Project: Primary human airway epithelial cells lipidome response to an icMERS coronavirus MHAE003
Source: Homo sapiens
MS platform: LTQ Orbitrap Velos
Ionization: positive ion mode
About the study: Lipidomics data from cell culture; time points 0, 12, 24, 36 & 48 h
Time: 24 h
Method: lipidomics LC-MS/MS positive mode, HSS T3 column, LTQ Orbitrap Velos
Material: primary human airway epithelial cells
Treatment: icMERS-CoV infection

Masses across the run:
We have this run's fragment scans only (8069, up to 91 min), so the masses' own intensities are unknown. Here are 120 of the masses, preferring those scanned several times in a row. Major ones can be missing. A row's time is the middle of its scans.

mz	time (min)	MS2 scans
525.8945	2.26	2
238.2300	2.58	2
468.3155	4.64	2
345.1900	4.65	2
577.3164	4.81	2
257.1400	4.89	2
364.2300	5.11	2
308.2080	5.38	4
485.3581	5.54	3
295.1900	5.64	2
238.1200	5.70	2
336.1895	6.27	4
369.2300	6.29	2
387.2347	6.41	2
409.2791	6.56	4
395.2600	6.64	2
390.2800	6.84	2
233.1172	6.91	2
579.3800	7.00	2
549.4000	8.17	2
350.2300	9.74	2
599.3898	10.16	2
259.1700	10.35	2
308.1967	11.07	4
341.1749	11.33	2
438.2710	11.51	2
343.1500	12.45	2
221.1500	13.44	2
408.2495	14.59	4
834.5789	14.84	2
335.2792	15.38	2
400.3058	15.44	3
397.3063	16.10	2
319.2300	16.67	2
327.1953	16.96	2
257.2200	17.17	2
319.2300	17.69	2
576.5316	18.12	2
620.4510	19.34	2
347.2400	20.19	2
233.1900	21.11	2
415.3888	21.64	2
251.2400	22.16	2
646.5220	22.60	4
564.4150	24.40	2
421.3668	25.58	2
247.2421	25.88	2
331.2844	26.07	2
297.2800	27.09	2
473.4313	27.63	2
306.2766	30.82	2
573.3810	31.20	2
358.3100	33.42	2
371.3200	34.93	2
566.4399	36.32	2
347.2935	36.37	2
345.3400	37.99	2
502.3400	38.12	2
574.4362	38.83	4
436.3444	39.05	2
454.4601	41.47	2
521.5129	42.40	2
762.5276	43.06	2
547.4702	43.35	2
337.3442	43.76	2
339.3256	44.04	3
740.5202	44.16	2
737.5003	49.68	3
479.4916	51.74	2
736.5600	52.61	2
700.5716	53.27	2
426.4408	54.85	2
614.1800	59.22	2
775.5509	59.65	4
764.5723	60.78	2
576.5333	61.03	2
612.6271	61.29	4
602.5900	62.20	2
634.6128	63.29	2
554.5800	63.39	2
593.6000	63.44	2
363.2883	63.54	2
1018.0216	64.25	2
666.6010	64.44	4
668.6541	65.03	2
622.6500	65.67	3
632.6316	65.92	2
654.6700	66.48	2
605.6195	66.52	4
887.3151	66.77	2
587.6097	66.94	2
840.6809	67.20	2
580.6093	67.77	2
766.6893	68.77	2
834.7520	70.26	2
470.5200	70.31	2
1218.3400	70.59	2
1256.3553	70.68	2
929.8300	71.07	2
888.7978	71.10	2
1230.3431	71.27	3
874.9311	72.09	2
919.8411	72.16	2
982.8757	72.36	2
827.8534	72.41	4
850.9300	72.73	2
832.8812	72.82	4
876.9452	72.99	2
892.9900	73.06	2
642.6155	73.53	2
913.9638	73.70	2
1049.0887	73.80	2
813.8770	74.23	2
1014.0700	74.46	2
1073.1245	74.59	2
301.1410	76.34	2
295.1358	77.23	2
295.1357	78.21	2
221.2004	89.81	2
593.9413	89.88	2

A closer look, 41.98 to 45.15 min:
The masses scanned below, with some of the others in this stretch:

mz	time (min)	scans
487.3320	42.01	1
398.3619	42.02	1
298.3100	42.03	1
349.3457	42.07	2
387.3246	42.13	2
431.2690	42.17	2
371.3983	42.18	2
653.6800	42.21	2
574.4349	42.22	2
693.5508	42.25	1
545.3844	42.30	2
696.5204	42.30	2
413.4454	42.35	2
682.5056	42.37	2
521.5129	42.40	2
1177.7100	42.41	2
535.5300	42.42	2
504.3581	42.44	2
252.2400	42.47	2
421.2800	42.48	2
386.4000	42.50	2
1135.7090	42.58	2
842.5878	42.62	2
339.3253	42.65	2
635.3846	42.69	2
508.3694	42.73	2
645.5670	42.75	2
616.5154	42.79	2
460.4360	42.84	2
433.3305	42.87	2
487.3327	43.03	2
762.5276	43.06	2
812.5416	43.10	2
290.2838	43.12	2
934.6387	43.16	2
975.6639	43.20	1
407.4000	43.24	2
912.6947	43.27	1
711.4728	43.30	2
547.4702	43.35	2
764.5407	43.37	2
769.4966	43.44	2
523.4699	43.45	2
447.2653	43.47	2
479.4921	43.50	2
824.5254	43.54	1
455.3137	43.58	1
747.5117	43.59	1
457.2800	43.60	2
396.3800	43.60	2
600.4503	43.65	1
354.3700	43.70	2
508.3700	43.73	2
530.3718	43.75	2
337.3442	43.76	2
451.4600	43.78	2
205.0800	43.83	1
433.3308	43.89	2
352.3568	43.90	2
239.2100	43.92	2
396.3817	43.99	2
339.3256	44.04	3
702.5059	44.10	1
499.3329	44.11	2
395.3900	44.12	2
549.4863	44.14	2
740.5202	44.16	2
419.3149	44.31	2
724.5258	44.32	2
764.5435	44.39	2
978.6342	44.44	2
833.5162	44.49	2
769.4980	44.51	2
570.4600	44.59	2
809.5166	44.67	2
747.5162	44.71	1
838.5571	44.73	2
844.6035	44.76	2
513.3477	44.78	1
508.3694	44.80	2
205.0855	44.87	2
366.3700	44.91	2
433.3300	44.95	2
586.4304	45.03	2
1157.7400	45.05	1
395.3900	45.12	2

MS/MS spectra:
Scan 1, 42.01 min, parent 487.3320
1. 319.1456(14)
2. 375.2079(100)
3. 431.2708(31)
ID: Fragments: 431.2708 C26H40O3P+, 375.2079 C22H32O3P+, 319.1456 C18H24O3P+. Likely formula C30H47O3P ([M+H]+, ion C30H48O3P+). Confidence 0.97. Likely class: Benzene and substituted derivatives.
Structure candidates for C30H47O3P [M+H]+, most likely first:
- CCP(=O)(Oc1ccc(C(C)(C)C)cc1C(C)(C)C)Oc1ccc(C(C)(C)C)cc1C(C)(C)C (in silico) 8%
- bis(2,4-ditert-butyl-6-methylphenyl) hydrogen phosphite, Cc1cc(C(C)(C)C)cc(C(C)(C)C)c1OP(O)Oc1c(C)cc(C(C)(C)C)cc1C(C)(C)C 6%
- bis(2,4-ditert-butylphenyl) ethyl phosphite, CCOP(Oc1ccc(C(C)(C)C)cc1C(C)(C)C)Oc1ccc(C(C)(C)C)cc1C(C)(C)C 4%
- bis(2,6-ditert-butyl-4-methylphenyl) hydrogen phosphite, Cc1cc(C(C)(C)C)c(OP(O)Oc2c(C(C)(C)C)cc(C)cc2C(C)(C)C)c(C(C)(C)C)c1 4%
- none of these 78%

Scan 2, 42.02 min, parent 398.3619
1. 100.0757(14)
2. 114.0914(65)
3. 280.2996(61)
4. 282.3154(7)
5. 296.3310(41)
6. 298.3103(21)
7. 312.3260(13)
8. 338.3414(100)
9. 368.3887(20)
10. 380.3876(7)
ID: Likely formula C24H47NO3 ([M+H]+, ion C24H48NO3+). Confidence 0.92. Likely class: Carboxylic acids and derivatives.

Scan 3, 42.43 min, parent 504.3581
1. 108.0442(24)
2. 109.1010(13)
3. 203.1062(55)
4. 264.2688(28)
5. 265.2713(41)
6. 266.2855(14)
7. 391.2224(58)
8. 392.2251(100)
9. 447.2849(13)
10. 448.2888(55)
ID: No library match. Formula: undetermined. Fragments with one fitting formula: 109.1010 C8H13+.

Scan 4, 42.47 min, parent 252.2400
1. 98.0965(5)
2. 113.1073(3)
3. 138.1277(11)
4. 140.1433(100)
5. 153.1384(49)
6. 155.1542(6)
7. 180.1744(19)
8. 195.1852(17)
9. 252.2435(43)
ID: Likely formula C15H29N3 ([M+H]+, ion C15H30N3+). Confidence 0.76.

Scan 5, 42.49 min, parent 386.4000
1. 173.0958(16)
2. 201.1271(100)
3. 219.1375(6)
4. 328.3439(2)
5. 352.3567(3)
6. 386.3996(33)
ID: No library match. Tentative formulas, best first: C24H52NO2+ 0.44.

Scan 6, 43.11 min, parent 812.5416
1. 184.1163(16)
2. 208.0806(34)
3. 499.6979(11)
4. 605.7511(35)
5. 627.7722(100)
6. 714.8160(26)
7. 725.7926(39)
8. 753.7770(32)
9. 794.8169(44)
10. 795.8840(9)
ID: Ion formula probably C44H79NO10P+. Much of the strong signal is not assigned to this ion.

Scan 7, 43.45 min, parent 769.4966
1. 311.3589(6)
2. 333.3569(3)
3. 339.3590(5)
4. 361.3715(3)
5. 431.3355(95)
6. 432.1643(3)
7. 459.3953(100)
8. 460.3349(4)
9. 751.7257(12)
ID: Ion formula probably C40H75NaO10P+. Another ion of the same compound would help confirm this. Confidence 0.88.

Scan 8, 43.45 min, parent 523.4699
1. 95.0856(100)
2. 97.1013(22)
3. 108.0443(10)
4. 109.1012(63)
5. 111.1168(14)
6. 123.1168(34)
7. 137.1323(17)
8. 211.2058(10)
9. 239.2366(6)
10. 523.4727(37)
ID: Ion formula probably C33H63O4+.

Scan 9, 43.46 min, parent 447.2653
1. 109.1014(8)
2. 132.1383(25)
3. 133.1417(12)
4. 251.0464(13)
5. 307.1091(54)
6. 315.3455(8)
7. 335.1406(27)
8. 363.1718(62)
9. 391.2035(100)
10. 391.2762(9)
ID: Fragments: 391.2035 C22H32O4P+, 363.1718 C20H28O4P+. Likely formula C26H39O4P ([M+H]+, ion C26H40O4P+). Confidence 0.81.

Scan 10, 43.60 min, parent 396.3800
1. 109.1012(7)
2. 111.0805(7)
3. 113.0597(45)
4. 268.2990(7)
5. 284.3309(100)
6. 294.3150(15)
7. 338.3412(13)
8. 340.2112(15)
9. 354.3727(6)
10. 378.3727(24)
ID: Ion formula probably C25H50NO2+. Confidence 0.69.

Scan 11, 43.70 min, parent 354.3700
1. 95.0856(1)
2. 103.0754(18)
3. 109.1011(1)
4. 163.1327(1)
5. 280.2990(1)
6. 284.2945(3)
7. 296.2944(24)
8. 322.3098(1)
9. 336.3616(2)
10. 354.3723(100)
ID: Ion formula probably C23H48NO+. Confidence 0.65.

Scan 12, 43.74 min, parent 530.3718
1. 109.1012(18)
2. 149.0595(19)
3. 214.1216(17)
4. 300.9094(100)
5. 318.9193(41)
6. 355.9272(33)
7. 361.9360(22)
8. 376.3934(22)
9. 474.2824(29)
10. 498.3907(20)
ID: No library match. Formula: undetermined. Fragments with one fitting formula: 109.1012 C8H13+.

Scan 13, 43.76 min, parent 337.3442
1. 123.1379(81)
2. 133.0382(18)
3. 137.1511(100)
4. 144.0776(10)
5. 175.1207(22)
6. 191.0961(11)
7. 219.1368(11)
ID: Ion formula C23H45O+; adduct and structure open. A better scan would help confirm this. Much of the strong signal is not assigned to this ion.

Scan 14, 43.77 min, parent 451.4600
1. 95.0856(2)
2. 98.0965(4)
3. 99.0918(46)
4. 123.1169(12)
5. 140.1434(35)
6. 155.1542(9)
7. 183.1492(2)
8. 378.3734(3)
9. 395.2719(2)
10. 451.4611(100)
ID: Ion formula probably C29H59N2O+. Confidence 0.61.
Structure candidates for C29H58N2O [M+H]+, most likely first:
- CCCCCCCCCCCCCCCCCCCC(=O)NC1CC(C)(C)NC(C)(C)C1 (in silico) 16%
- none of these 84%

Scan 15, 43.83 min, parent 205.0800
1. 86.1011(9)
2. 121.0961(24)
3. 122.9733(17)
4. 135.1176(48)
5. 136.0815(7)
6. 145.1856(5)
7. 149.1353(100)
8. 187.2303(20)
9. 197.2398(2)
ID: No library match. Formula: undetermined. Fragments with one fitting formula: 121.0961 C4H13N2O2+.

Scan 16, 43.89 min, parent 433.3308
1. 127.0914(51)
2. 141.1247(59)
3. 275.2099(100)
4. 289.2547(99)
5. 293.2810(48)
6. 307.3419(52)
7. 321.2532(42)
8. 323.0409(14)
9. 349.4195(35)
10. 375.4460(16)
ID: Ion formula probably C27H45O4+. Much of the strong signal is not assigned to this ion.

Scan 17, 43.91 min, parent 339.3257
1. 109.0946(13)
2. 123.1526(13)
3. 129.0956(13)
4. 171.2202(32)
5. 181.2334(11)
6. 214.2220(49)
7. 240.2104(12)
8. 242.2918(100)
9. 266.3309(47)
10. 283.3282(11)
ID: Ion formula probably C22H43O2+. Much of the strong signal is not assigned to this ion.

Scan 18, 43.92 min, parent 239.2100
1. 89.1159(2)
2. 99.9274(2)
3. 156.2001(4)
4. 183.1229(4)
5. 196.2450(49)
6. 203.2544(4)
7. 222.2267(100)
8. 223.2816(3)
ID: Ion formula C14H27N2O+; adduct and structure open. A better scan would help confirm this. Much of the strong signal is not assigned to this ion.

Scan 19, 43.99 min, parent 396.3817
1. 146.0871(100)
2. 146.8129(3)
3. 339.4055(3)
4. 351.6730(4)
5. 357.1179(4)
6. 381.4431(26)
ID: Ion formula probably C25H50NO2+. A better scan would help confirm this. Much of the strong signal is not assigned to this ion.

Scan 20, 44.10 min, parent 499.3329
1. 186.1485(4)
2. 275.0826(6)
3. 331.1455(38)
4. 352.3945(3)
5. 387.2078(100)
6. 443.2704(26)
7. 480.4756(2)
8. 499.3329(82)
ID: Ion formula probably C31H48O3P+. Confidence 0.59. Likely class: Benzene and substituted derivatives.

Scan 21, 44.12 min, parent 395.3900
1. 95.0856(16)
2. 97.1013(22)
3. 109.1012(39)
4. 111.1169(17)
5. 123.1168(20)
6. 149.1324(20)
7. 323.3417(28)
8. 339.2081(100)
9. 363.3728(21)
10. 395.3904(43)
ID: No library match. Formula: undetermined. Fragments with one fitting formula: 149.1324 C11H17+, 123.1168 C9H15+, 111.1169 C8H15+, 109.1012 C8H13+, 97.1013 C7H13+.

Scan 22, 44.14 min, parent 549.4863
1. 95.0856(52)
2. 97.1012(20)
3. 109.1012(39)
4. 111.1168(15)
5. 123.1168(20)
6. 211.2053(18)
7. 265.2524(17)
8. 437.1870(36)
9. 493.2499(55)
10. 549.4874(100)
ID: Ion formula probably C35H65O4+. Confidence 0.51.

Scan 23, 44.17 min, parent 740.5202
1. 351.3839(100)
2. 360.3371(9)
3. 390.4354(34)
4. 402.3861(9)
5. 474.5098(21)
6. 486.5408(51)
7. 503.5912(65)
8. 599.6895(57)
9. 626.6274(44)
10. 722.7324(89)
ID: Ion formula probably C41H75NO8P+. Much of the strong signal is not assigned to this ion.

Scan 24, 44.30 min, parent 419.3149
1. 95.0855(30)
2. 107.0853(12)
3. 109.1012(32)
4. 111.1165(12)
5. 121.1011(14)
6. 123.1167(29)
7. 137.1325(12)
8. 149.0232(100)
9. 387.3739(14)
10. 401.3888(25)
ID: Ion formula probably C26H43O4+. A better scan would help confirm this. Confidence 0.79.

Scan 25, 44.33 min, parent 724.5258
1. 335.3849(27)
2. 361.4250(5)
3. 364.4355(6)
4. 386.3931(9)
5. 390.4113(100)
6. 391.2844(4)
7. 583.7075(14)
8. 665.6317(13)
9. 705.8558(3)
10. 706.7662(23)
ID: Ion formula C41H75NO7P+; adduct and structure open. Confidence 0.95. Likely class: Glycerophospholipids. A better scan would help confirm this.

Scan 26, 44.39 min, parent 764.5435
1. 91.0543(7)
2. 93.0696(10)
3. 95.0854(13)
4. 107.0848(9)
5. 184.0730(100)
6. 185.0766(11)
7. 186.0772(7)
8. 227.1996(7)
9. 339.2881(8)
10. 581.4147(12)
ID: Ion formula probably C40H79NO10P+. Confidence 0.64. Likely class: Glycerophospholipids.

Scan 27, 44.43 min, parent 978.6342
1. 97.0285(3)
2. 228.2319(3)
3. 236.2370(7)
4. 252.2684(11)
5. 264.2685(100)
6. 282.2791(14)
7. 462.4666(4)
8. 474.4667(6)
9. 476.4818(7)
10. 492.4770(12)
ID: Likely formula C50H93NO18 ([M+H-H2O]+, ion C50H92NO17+). Confidence 0.99. Likely class: Sphingolipids.
Structure candidates for C50H93NO18 [M+H-H2O]+, most likely first:
- CCCCCCCCCCCCCC=CC(O)C(COC1OC(CO)C(OC2OC(CO)C(OC3OC(CO)C(O)C(O)C3O)C(O)C2O)C(O)C1O)NC(=O)CCCCCCCCCCCCC 24%
- iGb3Cer d18:1/14:0, CCCCCCCCCCCCCC=CC(O)C(COC1OC(CO)C(OC2OC(CO)C(O)C(OC3OC(CO)C(O)C(O)C3O)C2O)C(O)C1O)NC(=O)CCCCCCCCCCCCC 14%
- none of these 62%

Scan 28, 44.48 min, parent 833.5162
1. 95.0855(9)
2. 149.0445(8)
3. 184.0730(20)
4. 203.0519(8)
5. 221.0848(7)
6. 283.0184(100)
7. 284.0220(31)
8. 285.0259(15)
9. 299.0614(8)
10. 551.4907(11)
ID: Ion formula probably C41H79NaO13P+. Confidence 0.54. Likely class: Glycerophospholipids.

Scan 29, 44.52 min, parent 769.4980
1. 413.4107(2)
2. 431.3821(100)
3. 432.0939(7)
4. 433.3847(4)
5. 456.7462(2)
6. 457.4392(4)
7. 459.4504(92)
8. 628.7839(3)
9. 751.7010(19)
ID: Ion formula probably C40H75NaO10P+. Another ion of the same compound would help confirm this. Confidence 0.66.

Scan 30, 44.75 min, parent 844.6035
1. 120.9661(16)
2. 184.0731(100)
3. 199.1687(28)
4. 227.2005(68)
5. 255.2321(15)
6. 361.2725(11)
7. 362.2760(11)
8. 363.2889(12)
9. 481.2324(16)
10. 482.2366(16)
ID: Assigned ions: 227.2005 C14H27O2+, 199.1687 C12H23O2+, 184.0731 C5H15NO4P+. Tentatively the lipid PS 40:2 (C46H86NO10P, [M+H]+). Confidence 0.57.

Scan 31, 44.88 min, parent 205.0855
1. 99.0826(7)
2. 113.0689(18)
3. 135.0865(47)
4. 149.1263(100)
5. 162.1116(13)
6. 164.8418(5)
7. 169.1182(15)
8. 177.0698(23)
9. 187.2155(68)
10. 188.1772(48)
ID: Ion formula probably C12H13O3+. A better scan would help confirm this. Much of the strong signal is not assigned to this ion.

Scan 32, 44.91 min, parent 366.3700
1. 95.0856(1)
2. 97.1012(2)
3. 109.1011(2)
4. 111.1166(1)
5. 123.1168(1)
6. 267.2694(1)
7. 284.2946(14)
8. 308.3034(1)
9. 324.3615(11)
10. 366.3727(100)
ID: Fragment formulas: 324.3615 C22H46N+, 284.2946 C18H38NO+, 109.1011 C8H13+, 97.1012 C7H13+. Ion formula probably C24H48NO+. Confidence 0.71.

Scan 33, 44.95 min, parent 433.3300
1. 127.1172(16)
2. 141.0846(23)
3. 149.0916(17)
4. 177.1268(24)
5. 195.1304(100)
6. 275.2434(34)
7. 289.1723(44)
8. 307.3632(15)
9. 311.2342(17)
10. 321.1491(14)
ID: Ion formula probably C27H45O4+. A better scan would help confirm this. Much of the strong signal is not assigned to this ion.

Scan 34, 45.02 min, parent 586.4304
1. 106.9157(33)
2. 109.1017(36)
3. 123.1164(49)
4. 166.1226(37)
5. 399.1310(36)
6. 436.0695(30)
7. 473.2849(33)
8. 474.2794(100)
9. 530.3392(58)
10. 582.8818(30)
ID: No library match. Formula: undetermined. Fragments with one fitting formula: 123.1164 C9H15+, 109.1017 C8H13+.

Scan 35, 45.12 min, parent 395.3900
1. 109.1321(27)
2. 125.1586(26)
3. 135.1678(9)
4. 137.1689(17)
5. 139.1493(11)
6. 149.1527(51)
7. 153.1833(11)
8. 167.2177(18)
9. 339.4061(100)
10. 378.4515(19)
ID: Ion formula C26H51O2+; adduct and structure open. A better scan would help confirm this. Much of the strong signal is not assigned to this ion.

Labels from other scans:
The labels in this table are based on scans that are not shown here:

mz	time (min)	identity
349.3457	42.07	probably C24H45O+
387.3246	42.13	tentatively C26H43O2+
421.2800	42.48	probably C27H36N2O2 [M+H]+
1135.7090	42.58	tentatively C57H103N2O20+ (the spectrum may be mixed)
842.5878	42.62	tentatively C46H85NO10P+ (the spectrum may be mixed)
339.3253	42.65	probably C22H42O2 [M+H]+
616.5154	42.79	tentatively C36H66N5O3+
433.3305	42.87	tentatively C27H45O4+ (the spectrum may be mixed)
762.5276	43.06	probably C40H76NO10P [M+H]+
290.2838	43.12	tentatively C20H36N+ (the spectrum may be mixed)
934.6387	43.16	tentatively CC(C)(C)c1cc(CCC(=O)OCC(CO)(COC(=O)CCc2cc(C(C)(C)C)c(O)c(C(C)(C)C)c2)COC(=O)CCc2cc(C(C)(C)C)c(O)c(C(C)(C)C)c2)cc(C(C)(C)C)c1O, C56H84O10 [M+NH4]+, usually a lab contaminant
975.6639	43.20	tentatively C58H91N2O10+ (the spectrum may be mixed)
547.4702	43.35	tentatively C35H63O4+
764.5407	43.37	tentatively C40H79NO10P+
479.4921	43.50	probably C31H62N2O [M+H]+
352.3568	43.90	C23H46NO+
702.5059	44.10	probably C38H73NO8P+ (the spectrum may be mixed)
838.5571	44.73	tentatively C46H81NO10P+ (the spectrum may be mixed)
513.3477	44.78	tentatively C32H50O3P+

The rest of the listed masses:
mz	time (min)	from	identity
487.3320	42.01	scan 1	probably C30H47O3P [M+H]+
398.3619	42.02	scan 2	probably C24H47NO3 [M+H]+
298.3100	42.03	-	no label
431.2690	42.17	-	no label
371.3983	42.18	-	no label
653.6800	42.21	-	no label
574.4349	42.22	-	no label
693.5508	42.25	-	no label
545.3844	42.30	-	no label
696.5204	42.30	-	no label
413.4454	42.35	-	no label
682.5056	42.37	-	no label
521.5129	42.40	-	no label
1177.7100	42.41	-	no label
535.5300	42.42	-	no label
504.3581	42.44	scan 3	no label
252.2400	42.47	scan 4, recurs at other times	probably C15H29N3 [M+H]+ (perhaps background, or a peak's tail)
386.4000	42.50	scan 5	no label
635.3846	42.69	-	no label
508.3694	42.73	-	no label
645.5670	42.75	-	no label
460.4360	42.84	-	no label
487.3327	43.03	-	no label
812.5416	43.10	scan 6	tentatively C44H79NO10P+ (the spectrum may be mixed)
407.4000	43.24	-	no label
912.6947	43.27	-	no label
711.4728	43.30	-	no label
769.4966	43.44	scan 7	tentatively C40H75NaO10P+
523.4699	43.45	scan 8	tentatively C33H63O4+
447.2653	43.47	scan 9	probably C26H39O4P [M+H]+
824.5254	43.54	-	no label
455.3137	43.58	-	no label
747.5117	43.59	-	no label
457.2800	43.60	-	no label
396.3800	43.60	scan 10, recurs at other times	tentatively C25H50NO2+ (perhaps background, or a peak's tail)
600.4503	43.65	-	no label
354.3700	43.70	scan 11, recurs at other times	tentatively C23H48NO+ (perhaps background, or a peak's tail)
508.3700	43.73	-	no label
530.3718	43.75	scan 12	no label
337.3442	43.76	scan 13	probably C23H45O+ (the spectrum may be mixed)
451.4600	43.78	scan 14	tentatively C29H59N2O+
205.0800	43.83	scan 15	no label
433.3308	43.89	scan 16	tentatively C27H45O4+ (the spectrum may be mixed)
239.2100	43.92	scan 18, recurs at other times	probably C14H27N2O+ (the spectrum may be mixed) (perhaps background, or a peak's tail)
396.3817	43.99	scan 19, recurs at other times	tentatively C25H50NO2+ (the spectrum may be mixed) (perhaps background, or a peak's tail)
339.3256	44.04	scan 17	tentatively C22H43O2+ (the spectrum may be mixed)
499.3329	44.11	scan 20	tentatively C31H48O3P+
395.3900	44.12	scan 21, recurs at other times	no label (perhaps background, or a peak's tail)
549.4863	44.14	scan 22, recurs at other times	tentatively C35H65O4+ (perhaps background, or a peak's tail)
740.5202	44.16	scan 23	tentatively C41H75NO8P+ (the spectrum may be mixed)
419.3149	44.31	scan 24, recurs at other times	tentatively C26H43O4+ (perhaps background, or a peak's tail)
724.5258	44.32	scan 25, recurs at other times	probably C41H75NO7P+ (perhaps background, or a peak's tail)
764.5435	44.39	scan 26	tentatively C40H79NO10P+
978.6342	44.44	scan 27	probably C50H93NO18 [M+H-H2O]+
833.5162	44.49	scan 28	tentatively C41H79NaO13P+
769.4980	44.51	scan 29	tentatively C40H75NaO10P+
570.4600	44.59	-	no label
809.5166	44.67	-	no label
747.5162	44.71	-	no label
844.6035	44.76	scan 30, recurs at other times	tentatively PS 40:2, C46H86NO10P [M+H]+ (perhaps background, or a peak's tail)
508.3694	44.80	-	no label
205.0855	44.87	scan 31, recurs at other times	tentatively C12H13O3+ (the spectrum may be mixed) (perhaps background, or a peak's tail)
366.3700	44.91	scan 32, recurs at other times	tentatively C24H48NO+ (perhaps background, or a peak's tail)
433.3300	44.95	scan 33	tentatively C27H45O4+ (the spectrum may be mixed)
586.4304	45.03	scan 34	no label
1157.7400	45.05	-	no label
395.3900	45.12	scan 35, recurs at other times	probably C26H51O2+ (the spectrum may be mixed) (perhaps background, or a peak's tail)